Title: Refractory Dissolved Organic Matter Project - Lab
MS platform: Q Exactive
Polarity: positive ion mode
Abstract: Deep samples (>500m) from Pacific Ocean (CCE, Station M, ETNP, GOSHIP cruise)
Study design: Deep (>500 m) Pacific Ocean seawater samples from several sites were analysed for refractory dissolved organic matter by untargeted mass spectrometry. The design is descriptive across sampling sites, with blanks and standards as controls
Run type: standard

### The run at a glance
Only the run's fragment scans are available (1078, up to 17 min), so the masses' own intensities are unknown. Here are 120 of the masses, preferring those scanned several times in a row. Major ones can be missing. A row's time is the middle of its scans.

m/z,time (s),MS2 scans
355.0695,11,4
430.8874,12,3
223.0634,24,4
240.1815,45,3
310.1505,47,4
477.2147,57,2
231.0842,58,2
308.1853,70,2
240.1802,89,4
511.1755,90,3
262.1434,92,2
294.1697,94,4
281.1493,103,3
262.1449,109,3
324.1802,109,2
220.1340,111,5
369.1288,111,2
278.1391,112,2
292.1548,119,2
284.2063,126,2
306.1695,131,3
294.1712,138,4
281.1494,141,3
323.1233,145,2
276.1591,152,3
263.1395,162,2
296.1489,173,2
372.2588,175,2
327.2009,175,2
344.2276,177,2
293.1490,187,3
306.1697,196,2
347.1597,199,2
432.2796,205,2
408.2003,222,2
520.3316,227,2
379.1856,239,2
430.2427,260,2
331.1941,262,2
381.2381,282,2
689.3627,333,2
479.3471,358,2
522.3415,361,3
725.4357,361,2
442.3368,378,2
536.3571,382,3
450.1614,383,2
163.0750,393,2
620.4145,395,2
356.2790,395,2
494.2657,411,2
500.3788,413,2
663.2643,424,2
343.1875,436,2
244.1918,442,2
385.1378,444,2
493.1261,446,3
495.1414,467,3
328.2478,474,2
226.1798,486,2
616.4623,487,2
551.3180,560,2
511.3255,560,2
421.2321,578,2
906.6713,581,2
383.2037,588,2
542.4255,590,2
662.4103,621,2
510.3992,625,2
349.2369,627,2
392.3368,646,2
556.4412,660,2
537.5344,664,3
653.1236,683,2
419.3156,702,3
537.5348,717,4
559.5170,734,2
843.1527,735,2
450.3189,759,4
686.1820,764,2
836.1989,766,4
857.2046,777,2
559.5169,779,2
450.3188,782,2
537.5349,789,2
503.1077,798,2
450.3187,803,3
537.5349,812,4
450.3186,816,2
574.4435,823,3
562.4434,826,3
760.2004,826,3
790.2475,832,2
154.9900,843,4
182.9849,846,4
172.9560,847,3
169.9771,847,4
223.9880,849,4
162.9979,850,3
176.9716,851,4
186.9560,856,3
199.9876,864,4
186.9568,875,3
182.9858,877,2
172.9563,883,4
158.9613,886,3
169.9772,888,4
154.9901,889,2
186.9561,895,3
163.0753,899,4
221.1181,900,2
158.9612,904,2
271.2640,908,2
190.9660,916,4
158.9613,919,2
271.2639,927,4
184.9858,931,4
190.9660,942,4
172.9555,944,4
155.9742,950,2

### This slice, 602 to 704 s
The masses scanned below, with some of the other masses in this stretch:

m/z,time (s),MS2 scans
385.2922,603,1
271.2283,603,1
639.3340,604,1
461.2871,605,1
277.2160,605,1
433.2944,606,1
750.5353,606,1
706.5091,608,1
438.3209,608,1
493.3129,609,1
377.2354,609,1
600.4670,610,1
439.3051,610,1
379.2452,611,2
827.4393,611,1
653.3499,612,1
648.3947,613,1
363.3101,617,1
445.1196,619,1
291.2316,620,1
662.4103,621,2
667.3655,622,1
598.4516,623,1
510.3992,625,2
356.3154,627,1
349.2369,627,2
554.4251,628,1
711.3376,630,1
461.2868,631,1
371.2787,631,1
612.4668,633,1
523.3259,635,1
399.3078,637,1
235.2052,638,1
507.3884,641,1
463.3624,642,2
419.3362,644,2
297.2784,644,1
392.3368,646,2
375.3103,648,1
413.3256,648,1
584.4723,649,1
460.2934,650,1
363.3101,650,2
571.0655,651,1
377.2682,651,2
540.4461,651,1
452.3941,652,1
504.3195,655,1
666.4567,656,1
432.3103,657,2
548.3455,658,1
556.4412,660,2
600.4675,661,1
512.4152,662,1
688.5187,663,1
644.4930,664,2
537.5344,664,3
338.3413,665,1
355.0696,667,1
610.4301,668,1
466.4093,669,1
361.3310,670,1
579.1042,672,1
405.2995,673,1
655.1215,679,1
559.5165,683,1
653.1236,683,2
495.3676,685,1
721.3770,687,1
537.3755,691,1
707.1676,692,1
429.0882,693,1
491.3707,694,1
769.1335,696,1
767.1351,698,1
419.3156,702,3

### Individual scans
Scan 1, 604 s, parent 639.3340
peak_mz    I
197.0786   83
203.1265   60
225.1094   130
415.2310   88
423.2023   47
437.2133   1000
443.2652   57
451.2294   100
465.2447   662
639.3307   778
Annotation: Likely formula C31H52O12 ([M+Na]+, ion C31H52NaO12+).
Assigned peaks: m/z 197.0786 C8H14NaO4+; m/z 203.1265 C10H19O4+; m/z 225.1094 C10H18NaO4+; m/z 415.2310 C21H35O8+; m/z 437.2133 C21H34NaO8+; m/z 451.2294 C22H36NaO8+; m/z 465.2447 C23H38NaO8+; m/z 639.3307 C31H52NaO12+ (precursor)

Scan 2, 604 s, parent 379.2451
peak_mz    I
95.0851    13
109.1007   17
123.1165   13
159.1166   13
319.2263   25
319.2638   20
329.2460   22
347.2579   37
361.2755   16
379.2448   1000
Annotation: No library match. Formula: undetermined. By mass alone: 159.1166 C12H15+, 123.1165 C9H15+, 109.1007 C8H13+, 95.0851 C7H11+.

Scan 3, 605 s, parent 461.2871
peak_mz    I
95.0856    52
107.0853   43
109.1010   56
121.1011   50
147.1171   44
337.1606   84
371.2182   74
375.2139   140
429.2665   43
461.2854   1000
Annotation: Ion formula probably C25H42NaO6+.
Assigned peaks: m/z 95.0856 C7H11+; m/z 107.0853 C8H11+; m/z 109.1010 C8H13+; m/z 121.1011 C9H13+; m/z 147.1171 C11H15+; m/z 337.1606 C16H26NaO6+; m/z 371.2182 C21H32NaO4+; m/z 375.2139 C20H32NaO5+; m/z 461.2854 C25H42NaO6+ (precursor)
Candidates for C25H42O6 [M+Na]+, with the chance of each: Herboxidiene, COC(C(C)O)C(C)C1OC1(C)CC(C)C=CC=C(C)C1OC(CC(=O)O)CCC1C, p=0.12; something else, p=0.88

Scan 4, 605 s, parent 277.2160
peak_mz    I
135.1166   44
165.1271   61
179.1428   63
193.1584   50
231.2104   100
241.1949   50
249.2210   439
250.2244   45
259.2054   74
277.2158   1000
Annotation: The ion is C18H29O2+.
Assigned peaks: m/z 135.1166 C10H15+; m/z 165.1271 C11H17O+; m/z 179.1428 C12H19O+; m/z 193.1584 C13H21O+; m/z 231.2104 C17H27+; m/z 241.1949 C18H25+; m/z 249.2210 C17H29O+; m/z 259.2054 C18H27O+; m/z 277.2158 C18H29O2+ (precursor)

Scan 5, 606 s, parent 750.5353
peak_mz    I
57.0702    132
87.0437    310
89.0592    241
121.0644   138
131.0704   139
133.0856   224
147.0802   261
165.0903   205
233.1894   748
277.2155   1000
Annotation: Likely formula C39H72O12 ([M+NH4]+, ion C39H76NO12+).
Assigned peaks: m/z 57.0702 C4H9+; m/z 87.0437 C4H7O2+; m/z 89.0592 C4H9O2+; m/z 121.0644 C8H9O+; m/z 131.0704 C6H11O3+; m/z 133.0856 C6H13O3+; m/z 147.0802 C10H11O+; m/z 165.0903 C10H13O2+; m/z 233.1894 C16H25O+; m/z 277.2155 C18H29O2+

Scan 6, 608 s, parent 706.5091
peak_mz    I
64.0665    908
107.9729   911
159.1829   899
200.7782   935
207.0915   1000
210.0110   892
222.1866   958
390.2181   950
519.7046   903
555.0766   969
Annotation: The ion is C37H72NO11+. This scan alone may not settle the call.

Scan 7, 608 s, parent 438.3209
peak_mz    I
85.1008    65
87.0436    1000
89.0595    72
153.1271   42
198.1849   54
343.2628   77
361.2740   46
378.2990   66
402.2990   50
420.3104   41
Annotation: The ion is C25H44NO5+.
Assigned peaks: m/z 85.1008 C6H13+; m/z 87.0436 C4H7O2+; m/z 153.1271 C10H17O+; m/z 198.1849 C12H24NO+; m/z 343.2628 C23H35O2+; m/z 378.2990 C23H40NO3+; m/z 402.2990 C25H40NO3+; m/z 420.3104 C25H42NO4+

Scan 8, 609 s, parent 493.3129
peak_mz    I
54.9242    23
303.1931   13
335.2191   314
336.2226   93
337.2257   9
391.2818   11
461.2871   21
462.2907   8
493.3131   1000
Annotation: Likely formula C26H46O7 ([M+Na]+, ion C26H46NaO7+).
Assigned peaks: m/z 303.1931 C17H28NaO3+; m/z 335.2191 C18H32NaO4+; m/z 461.2871 C25H42NaO6+; m/z 493.3131 C26H46NaO7+ (precursor)

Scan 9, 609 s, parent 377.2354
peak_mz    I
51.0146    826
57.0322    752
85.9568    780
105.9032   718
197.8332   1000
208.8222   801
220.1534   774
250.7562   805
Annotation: Ion formula probably C19H37O5S+. This scan alone may not settle the call.

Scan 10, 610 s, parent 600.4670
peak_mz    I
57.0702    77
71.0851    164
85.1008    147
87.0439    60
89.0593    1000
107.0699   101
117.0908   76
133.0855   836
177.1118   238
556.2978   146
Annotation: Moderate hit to Polidocanol, CCCCCCCCCCCCOCCOCCOCCOCCOCCOCCOCCOCCOCCO; C30H62O10 as [M+NH4]+. The formula is firmer than the structure. Chain isomers are possible.
Assigned peaks: m/z 57.0702 C4H9+; m/z 71.0851 C5H11+; m/z 85.1008 C6H13+; m/z 87.0439 C4H7O2+; m/z 89.0593 C4H9O2+; m/z 107.0699 C4H11O3+; m/z 117.0908 C6H13O2+; m/z 133.0855 C6H13O3+; m/z 177.1118 C8H17O4+

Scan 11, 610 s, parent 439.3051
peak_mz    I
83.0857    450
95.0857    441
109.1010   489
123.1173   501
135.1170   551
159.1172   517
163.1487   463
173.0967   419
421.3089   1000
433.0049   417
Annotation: Ion formula probably C25H43O6+.
Assigned peaks: m/z 83.0857 C6H11+; m/z 95.0857 C7H11+; m/z 109.1010 C8H13+; m/z 123.1173 C9H15+; m/z 135.1170 C10H15+; m/z 159.1172 C12H15+

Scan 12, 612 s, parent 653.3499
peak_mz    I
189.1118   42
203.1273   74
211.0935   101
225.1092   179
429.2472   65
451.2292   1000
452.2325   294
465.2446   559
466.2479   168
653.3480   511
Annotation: Likely formula C32H54O12 ([M+Na]+, ion C32H54NaO12+).
Assigned peaks: m/z 189.1118 C9H17O4+; m/z 203.1273 C10H19O4+; m/z 211.0935 C9H16NaO4+; m/z 225.1092 C10H18NaO4+; m/z 429.2472 C22H37O8+; m/z 451.2292 C22H36NaO8+; m/z 465.2446 C23H38NaO8+; m/z 653.3480 C32H54NaO12+ (precursor)

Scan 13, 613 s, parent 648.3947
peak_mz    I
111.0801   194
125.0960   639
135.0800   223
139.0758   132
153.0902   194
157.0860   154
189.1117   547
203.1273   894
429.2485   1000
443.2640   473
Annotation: Elutes with scan 12, and together they fit one molecule, C32H54O12, as [M+Na]+ there and [M+NH4]+ here. That would make the ion C32H58NO12+.
Assigned peaks: m/z 111.0801 C7H11O+; m/z 125.0960 C8H13O+; m/z 135.0800 C9H11O+; m/z 139.0758 C8H11O2+; m/z 153.0902 C9H13O2+; m/z 157.0860 C8H13O3+; m/z 189.1117 C9H17O4+; m/z 203.1273 C10H19O4+; m/z 429.2485 C22H37O8+; m/z 443.2640 C23H39O8+

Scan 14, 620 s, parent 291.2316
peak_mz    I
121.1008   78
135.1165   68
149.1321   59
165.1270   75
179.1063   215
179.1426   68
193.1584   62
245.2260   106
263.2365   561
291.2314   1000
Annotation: The ion is C19H31O2+.
Assigned peaks: m/z 121.1008 C9H13+; m/z 135.1165 C10H15+; m/z 149.1321 C11H17+; m/z 165.1270 C11H17O+; m/z 179.1063 C11H15O2+; m/z 179.1426 C12H19O+; m/z 193.1584 C13H21O+; m/z 245.2260 C18H29+; m/z 263.2365 C18H31O+; m/z 291.2314 C19H31O2+ (precursor)

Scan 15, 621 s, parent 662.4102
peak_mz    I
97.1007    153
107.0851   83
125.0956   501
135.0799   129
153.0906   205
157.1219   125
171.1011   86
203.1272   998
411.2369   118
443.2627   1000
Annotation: Likely formula C33H56O12 ([M+NH4]+, ion C33H60NO12+).
Assigned peaks: m/z 97.1007 C7H13+; m/z 107.0851 C8H11+; m/z 125.0956 C8H13O+; m/z 135.0799 C9H11O+; m/z 153.0906 C9H13O2+; m/z 157.1219 C9H17O2+; m/z 171.1011 C9H15O3+; m/z 203.1272 C10H19O4+; m/z 411.2369 C22H35O7+; m/z 443.2627 C23H39O8+
Candidates for C33H56O12 [M+NH4]+, with the chance of each: COC(=O)CCCCCCCC(=O)OCC(COC(=O)CCCCCCCC(=O)OC)OC(=O)CCCCCCCC(=O)OC (in silico), p=0.17; something else, p=0.83

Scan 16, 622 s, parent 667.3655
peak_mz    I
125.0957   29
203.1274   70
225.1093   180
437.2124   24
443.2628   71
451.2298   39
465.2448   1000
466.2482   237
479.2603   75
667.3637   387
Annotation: Elutes with scan 15, and the two masses fit one molecule, C33H56O12, as [M+NH4]+ there and [M+Na]+ here. That would make the ion C33H56NaO12+.
Assigned peaks: m/z 203.1274 C10H19O4+; m/z 225.1093 C10H18NaO4+; m/z 443.2628 C23H39O8+; m/z 465.2448 C23H38NaO8+; m/z 479.2603 C24H40NaO8+; m/z 667.3637 C33H56NaO12+ (precursor)
Candidates for C33H56O12 [M+Na]+, with the chance of each: COC(=O)CCCCCCCC(=O)OCC(COC(=O)CCCCCCCC(=O)OC)OC(=O)CCCCCCCC(=O)OC (in silico), p=0.20; something else, p=0.80

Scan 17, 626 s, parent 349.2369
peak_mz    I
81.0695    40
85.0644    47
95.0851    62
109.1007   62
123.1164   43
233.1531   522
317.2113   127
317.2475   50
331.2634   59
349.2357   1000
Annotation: The ion is C21H33O4+.
Assigned peaks: m/z 81.0695 C6H9+; m/z 85.0644 C5H9O+; m/z 95.0851 C7H11+; m/z 109.1007 C8H13+; m/z 123.1164 C9H15+; m/z 233.1531 C15H21O2+; m/z 317.2113 C20H29O3+; m/z 349.2357 C21H33O4+ (precursor)

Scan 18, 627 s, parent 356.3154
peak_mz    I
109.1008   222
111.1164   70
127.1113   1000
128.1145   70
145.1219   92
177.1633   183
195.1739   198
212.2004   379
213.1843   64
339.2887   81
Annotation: The ion is C21H42NO3+.
Assigned peaks: m/z 109.1008 C8H13+; m/z 111.1164 C8H15+; m/z 127.1113 C8H15O+; m/z 145.1219 C8H17O2+; m/z 177.1633 C13H21+; m/z 195.1739 C13H23O+; m/z 212.2004 C13H26NO+; m/z 213.1843 C13H25O2+; m/z 339.2887 C21H39O3+

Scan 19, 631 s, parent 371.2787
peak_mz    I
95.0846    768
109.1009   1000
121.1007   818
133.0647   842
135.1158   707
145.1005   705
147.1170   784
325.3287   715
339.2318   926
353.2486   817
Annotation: The ion is C21H39O5+.
Assigned peaks: m/z 95.0846 C7H11+; m/z 109.1009 C8H13+; m/z 121.1007 C9H13+; m/z 133.0647 C9H9O+; m/z 135.1158 C10H15+; m/z 145.1005 C11H13+; m/z 147.1170 C11H15+

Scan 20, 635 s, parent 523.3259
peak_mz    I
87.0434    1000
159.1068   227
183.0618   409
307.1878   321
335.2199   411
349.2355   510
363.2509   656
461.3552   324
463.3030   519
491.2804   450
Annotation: Ion formula probably C29H47O8+.

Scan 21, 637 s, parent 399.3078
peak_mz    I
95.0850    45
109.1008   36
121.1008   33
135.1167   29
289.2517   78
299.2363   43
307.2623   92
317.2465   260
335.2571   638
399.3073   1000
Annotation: Likely formula C23H42O5 ([M+H]+, ion C23H43O5+).
Assigned peaks: m/z 95.0850 C7H11+; m/z 109.1008 C8H13+; m/z 121.1008 C9H13+; m/z 135.1167 C10H15+; m/z 289.2517 C20H33O+; m/z 299.2363 C21H31O+; m/z 307.2623 C20H35O2+; m/z 317.2465 C21H33O2+; m/z 335.2571 C21H35O3+; m/z 399.3073 C23H43O5+ (precursor)

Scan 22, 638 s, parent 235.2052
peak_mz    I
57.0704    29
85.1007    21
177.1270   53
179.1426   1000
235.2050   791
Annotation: The ion is C16H27O+.
Assigned peaks: m/z 177.1270 C12H17O+; m/z 179.1426 C12H19O+; m/z 235.2050 C16H27O+ (precursor)

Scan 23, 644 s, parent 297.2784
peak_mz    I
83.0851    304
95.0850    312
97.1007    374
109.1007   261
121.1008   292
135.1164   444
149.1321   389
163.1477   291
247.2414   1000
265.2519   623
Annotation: Likely formula C19H36O2 ([M+H]+, ion C19H37O2+).
Assigned peaks: m/z 83.0851 C6H11+; m/z 95.0850 C7H11+; m/z 97.1007 C7H13+; m/z 109.1007 C8H13+; m/z 121.1008 C9H13+; m/z 135.1164 C10H15+; m/z 149.1321 C11H17+; m/z 163.1477 C12H19+; m/z 247.2414 C18H31+; m/z 265.2519 C18H33O+

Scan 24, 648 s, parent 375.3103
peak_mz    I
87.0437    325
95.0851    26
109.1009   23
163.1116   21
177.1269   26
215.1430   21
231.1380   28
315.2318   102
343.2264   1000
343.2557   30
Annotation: The ion is C21H43O5+. This scan alone may not settle the call. Much of the strong signal is not assigned to this ion.

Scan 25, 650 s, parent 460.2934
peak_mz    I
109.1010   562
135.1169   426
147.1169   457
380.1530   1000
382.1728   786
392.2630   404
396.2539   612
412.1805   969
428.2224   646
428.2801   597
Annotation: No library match. Formula: undetermined. By mass alone: 147.1169 C11H15+, 135.1169 C10H15+, 109.1010 C8H13+.

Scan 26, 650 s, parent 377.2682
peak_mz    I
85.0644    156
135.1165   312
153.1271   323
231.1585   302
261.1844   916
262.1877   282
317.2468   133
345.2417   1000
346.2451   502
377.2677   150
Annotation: Likely formula C23H36O4 ([M+H]+, ion C23H37O4+).
Assigned peaks: m/z 85.0644 C5H9O+; m/z 135.1165 C10H15+; m/z 153.1271 C10H17O+; m/z 231.1585 C12H23O4+; m/z 261.1844 C17H25O2+; m/z 317.2468 C21H33O2+; m/z 345.2417 C22H33O3+; m/z 377.2677 C23H37O4+ (precursor)

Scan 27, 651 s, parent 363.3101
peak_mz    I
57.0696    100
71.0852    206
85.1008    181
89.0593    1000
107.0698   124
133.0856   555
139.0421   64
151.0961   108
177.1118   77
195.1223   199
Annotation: [M+H]+ of C20H42O5: 3,6,9,12-Tetraoxatetracosan-1-ol, CCCCCCCCCCCCOCCOCCOCCOCCO, or an isomer much like it.
Assigned peaks: m/z 57.0696 C4H9+; m/z 71.0852 C5H11+; m/z 85.1008 C6H13+; m/z 107.0698 C4H11O3+; m/z 151.0961 C6H15O4+; m/z 195.1223 C8H19O5+
Candidates for C20H42O5 [M+H]+, with the chance of each: 3,6,9,12-Tetraoxatetracosan-1-ol, CCCCCCCCCCCCOCCOCCOCCOCCO, p=0.43; something else, p=0.57

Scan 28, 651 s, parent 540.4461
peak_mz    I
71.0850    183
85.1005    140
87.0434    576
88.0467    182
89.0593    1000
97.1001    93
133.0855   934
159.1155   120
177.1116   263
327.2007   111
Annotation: Likely formula C28H58O8 ([M+NH4]+, ion C28H62NO8+).
Assigned peaks: m/z 71.0850 C5H11+; m/z 85.1005 C6H13+; m/z 87.0434 C4H7O2+; m/z 97.1001 C7H13+; m/z 159.1155 C12H15+; m/z 327.2007 C14H31O8+
Candidates for C28H58O8 [M+NH4]+, with the chance of each: CCCCCCCCCCCCCCOCCOCCOCCOCCOCCOCCOCCO, p=0.53; something else, p=0.47

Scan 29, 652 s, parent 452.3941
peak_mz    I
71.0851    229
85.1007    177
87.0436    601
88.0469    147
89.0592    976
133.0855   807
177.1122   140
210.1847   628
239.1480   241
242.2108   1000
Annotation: The ion is C24H54NO6+. Class: Organooxygen compounds.
Assigned peaks: m/z 71.0851 C5H11+; m/z 85.1007 C6H13+; m/z 87.0436 C4H7O2+; m/z 210.1847 C13H24NO+; m/z 239.1480 C10H23O6+; m/z 242.2108 C14H28NO2+

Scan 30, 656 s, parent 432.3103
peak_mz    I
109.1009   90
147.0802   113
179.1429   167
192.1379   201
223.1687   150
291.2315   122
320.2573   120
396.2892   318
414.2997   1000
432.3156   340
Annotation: The ion is C26H42NO4+.
Assigned peaks: m/z 109.1009 C8H13+; m/z 147.0802 C10H11O+; m/z 179.1429 C12H19O+; m/z 192.1379 C12H18NO+; m/z 223.1687 C14H23O2+; m/z 291.2315 C19H31O2+; m/z 320.2573 C20H34NO2+; m/z 396.2892 C26H38NO2+; m/z 414.2997 C26H40NO3+

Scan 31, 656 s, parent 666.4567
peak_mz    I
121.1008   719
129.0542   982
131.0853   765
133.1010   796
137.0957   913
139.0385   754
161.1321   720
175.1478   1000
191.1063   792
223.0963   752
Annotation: Likely formula C37H60O9 ([M+NH4]+, ion C37H64NO9+).
Assigned peaks: m/z 121.1008 C9H13+; m/z 129.0542 C6H9O3+; m/z 131.0853 C10H11+; m/z 133.1010 C10H13+; m/z 137.0957 C9H13O+; m/z 139.0385 C7H7O3+; m/z 161.1321 C12H17+; m/z 175.1478 C13H19+; m/z 191.1063 C12H15O2+; m/z 223.0963 C12H15O4+

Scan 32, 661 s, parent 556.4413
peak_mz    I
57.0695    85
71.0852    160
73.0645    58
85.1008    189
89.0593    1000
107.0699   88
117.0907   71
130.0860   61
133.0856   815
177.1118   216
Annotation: The ion is C28H62NO9+. Class: Organooxygen compounds.
Assigned peaks: m/z 57.0695 C4H9+; m/z 71.0852 C5H11+; m/z 73.0645 C4H9O+; m/z 85.1008 C6H13+; m/z 89.0593 C4H9O2+; m/z 107.0699 C4H11O3+; m/z 117.0907 C6H13O2+; m/z 133.0856 C6H13O3+; m/z 177.1118 C8H17O4+

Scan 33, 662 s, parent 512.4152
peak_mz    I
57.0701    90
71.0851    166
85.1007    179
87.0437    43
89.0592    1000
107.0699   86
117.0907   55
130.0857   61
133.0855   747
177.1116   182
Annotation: The ion is C26H58NO8+.
Assigned peaks: m/z 57.0701 C4H9+; m/z 71.0851 C5H11+; m/z 85.1007 C6H13+; m/z 87.0437 C4H7O2+; m/z 89.0592 C4H9O2+; m/z 107.0699 C4H11O3+; m/z 117.0907 C6H13O2+; m/z 133.0855 C6H13O3+; m/z 177.1116 C8H17O4+

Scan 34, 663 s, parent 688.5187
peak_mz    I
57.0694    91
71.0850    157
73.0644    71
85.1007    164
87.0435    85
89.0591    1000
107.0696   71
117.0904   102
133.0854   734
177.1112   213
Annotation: Likely formula C34H70O12 ([M+NH4]+, ion C34H74NO12+).
Assigned peaks: m/z 57.0694 C4H9+; m/z 71.0850 C5H11+; m/z 73.0644 C4H9O+; m/z 85.1007 C6H13+; m/z 87.0435 C4H7O2+; m/z 89.0591 C4H9O2+; m/z 107.0696 C4H11O3+; m/z 117.0904 C6H13O2+; m/z 133.0854 C6H13O3+; m/z 177.1112 C8H17O4+

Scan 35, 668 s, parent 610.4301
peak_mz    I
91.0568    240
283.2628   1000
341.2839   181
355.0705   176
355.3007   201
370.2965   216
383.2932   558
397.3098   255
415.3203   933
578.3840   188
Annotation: Ion formula probably C34H60NO8+.
Assigned peaks: m/z 283.2628 C18H35O2+; m/z 341.2839 C24H37O+; m/z 415.3203 C27H43O3+

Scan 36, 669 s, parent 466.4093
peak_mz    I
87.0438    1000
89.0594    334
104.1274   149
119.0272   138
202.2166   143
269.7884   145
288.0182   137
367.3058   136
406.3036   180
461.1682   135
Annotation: Ion formula probably C25H56NO6+.

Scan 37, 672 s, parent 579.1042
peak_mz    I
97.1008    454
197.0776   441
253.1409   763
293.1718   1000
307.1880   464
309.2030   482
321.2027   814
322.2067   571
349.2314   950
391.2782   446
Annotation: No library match. Formula: undetermined. By mass alone: 97.1008 C7H13+.

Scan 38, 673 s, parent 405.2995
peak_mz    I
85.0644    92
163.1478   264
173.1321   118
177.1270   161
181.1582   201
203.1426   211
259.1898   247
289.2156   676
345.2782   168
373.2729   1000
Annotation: The ion is C25H41O4+.
Assigned peaks: m/z 85.0644 C5H9O+; m/z 163.1478 C12H19+; m/z 173.1321 C13H17+; m/z 177.1270 C12H17O+; m/z 181.1582 C12H21O+; m/z 203.1426 C14H19O+; m/z 259.1898 C14H27O4+; m/z 289.2156 C19H29O2+; m/z 345.2782 C23H37O2+; m/z 373.2729 C24H37O3+

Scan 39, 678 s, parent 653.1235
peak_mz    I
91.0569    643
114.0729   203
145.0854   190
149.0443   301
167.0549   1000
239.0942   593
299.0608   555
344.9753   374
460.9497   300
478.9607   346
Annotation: Reads as siloxane background ion.

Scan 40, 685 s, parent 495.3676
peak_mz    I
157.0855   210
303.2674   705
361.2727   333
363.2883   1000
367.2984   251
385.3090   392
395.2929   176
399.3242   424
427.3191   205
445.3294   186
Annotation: Likely formula C29H50O6 ([M+H]+, ion C29H51O6+).
Assigned peaks: m/z 157.0855 C8H13O3+; m/z 303.2674 C21H35O+; m/z 361.2727 C23H37O3+; m/z 363.2883 C23H39O3+; m/z 367.2984 C26H39O+; m/z 385.3090 C26H41O2+; m/z 395.2929 C27H39O2+; m/z 399.3242 C27H43O2+; m/z 427.3191 C28H43O3+; m/z 445.3294 C28H45O4+

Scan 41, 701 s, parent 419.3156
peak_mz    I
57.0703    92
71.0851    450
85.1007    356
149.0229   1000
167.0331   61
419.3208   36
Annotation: Level 4: C26H43O4+.
Assigned peaks: m/z 57.0703 C4H9+; m/z 71.0851 C5H11+; m/z 85.1007 C6H13+; m/z 149.0229 C8H5O3+; m/z 167.0331 C8H7O4+

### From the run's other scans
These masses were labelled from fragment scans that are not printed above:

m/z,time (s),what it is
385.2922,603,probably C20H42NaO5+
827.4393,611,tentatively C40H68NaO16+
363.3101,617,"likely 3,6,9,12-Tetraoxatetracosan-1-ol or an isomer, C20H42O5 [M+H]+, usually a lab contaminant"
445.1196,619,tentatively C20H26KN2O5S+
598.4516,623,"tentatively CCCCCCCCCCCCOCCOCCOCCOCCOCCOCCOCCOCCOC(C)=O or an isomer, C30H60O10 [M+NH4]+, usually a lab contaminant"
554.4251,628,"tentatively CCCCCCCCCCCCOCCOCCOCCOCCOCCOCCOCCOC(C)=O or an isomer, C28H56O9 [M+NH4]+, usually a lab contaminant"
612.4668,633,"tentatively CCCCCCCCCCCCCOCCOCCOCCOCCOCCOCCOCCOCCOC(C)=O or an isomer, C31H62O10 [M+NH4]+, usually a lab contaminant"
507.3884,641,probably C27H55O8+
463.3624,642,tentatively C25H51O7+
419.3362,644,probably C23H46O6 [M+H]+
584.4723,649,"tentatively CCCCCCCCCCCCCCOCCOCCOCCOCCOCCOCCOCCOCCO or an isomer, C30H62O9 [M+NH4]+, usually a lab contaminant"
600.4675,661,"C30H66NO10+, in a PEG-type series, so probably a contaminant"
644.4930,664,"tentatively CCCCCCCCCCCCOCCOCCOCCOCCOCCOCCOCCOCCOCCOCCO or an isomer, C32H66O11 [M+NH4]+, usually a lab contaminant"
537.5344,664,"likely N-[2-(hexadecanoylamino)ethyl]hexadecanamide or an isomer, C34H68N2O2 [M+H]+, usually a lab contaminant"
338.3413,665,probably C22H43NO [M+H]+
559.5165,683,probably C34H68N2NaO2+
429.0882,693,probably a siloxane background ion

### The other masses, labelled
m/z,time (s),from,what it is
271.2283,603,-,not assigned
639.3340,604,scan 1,probably C31H52O12 [M+Na]+
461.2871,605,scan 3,tentatively C25H42NaO6+
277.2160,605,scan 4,C18H29O2+
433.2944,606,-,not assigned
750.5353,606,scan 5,probably C39H72O12 [M+NH4]+
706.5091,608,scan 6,probably C37H72NO11+
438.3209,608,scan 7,C25H44NO5+
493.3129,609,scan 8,probably C26H46O7 [M+Na]+
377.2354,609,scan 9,tentatively C19H37O5S+
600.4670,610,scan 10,"tentatively Polidocanol or an isomer, C30H62O10 [M+NH4]+, usually a lab contaminant"
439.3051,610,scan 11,tentatively C25H43O6+
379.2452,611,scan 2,not assigned
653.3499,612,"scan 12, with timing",probably [M+Na]+ of the molecule that gives 648.3947 (C32H54O12)
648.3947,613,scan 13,probably C32H54O12 [M+NH4]+
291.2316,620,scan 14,C19H31O2+
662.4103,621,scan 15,probably C33H56O12 [M+NH4]+
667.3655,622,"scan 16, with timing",probably [M+Na]+ of the molecule that gives 662.4103 (C33H56O12)
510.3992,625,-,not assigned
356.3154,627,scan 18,C21H42NO3+
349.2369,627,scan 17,C21H33O4+
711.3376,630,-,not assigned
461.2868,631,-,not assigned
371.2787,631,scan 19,C21H39O5+
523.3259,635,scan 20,tentatively C29H47O8+
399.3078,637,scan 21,probably C23H42O5 [M+H]+
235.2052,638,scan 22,C16H27O+
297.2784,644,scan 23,probably C19H36O2 [M+H]+
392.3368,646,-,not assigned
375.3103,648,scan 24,probably C21H43O5+ (the spectrum may be mixed)
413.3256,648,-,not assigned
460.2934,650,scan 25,not assigned
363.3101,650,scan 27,"3,6,9,12-Tetraoxatetracosan-1-ol or an isomer, C20H42O5 [M+H]+, usually a lab contaminant"
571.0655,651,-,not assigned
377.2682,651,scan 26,probably C23H36O4 [M+H]+
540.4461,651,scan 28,probably C28H58O8 [M+NH4]+
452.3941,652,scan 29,C24H54NO6+
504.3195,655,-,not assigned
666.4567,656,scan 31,probably C37H60O9 [M+NH4]+
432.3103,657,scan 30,C26H42NO4+
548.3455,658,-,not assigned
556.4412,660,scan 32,"C28H62NO9+, in a PEG-type series, so probably a contaminant"
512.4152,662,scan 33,"C26H58NO8+, in a PEG-type series, so probably a contaminant"
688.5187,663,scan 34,"probably C34H70O12 [M+NH4]+, in a PEG-type series, so probably a contaminant"
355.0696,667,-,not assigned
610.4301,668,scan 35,tentatively C34H60NO8+
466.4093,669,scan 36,tentatively C25H56NO6+
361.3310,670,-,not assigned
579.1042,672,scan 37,not assigned
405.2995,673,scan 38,C25H41O4+
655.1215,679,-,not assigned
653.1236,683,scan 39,probably a siloxane background ion
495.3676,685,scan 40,probably C29H50O6 [M+H]+
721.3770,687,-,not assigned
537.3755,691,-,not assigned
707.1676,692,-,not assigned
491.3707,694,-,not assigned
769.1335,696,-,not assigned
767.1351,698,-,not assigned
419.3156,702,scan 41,C26H43O4+

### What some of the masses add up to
- At 613 s, 2 masses probably come from one molecule, C32H54O12: 648.3947 [M+NH4]+ and 653.3499 [M+Na]+.
- At 621 s, 2 masses probably come from one molecule, C33H56O12: 662.4103 [M+NH4]+ and 667.3655 [M+Na]+.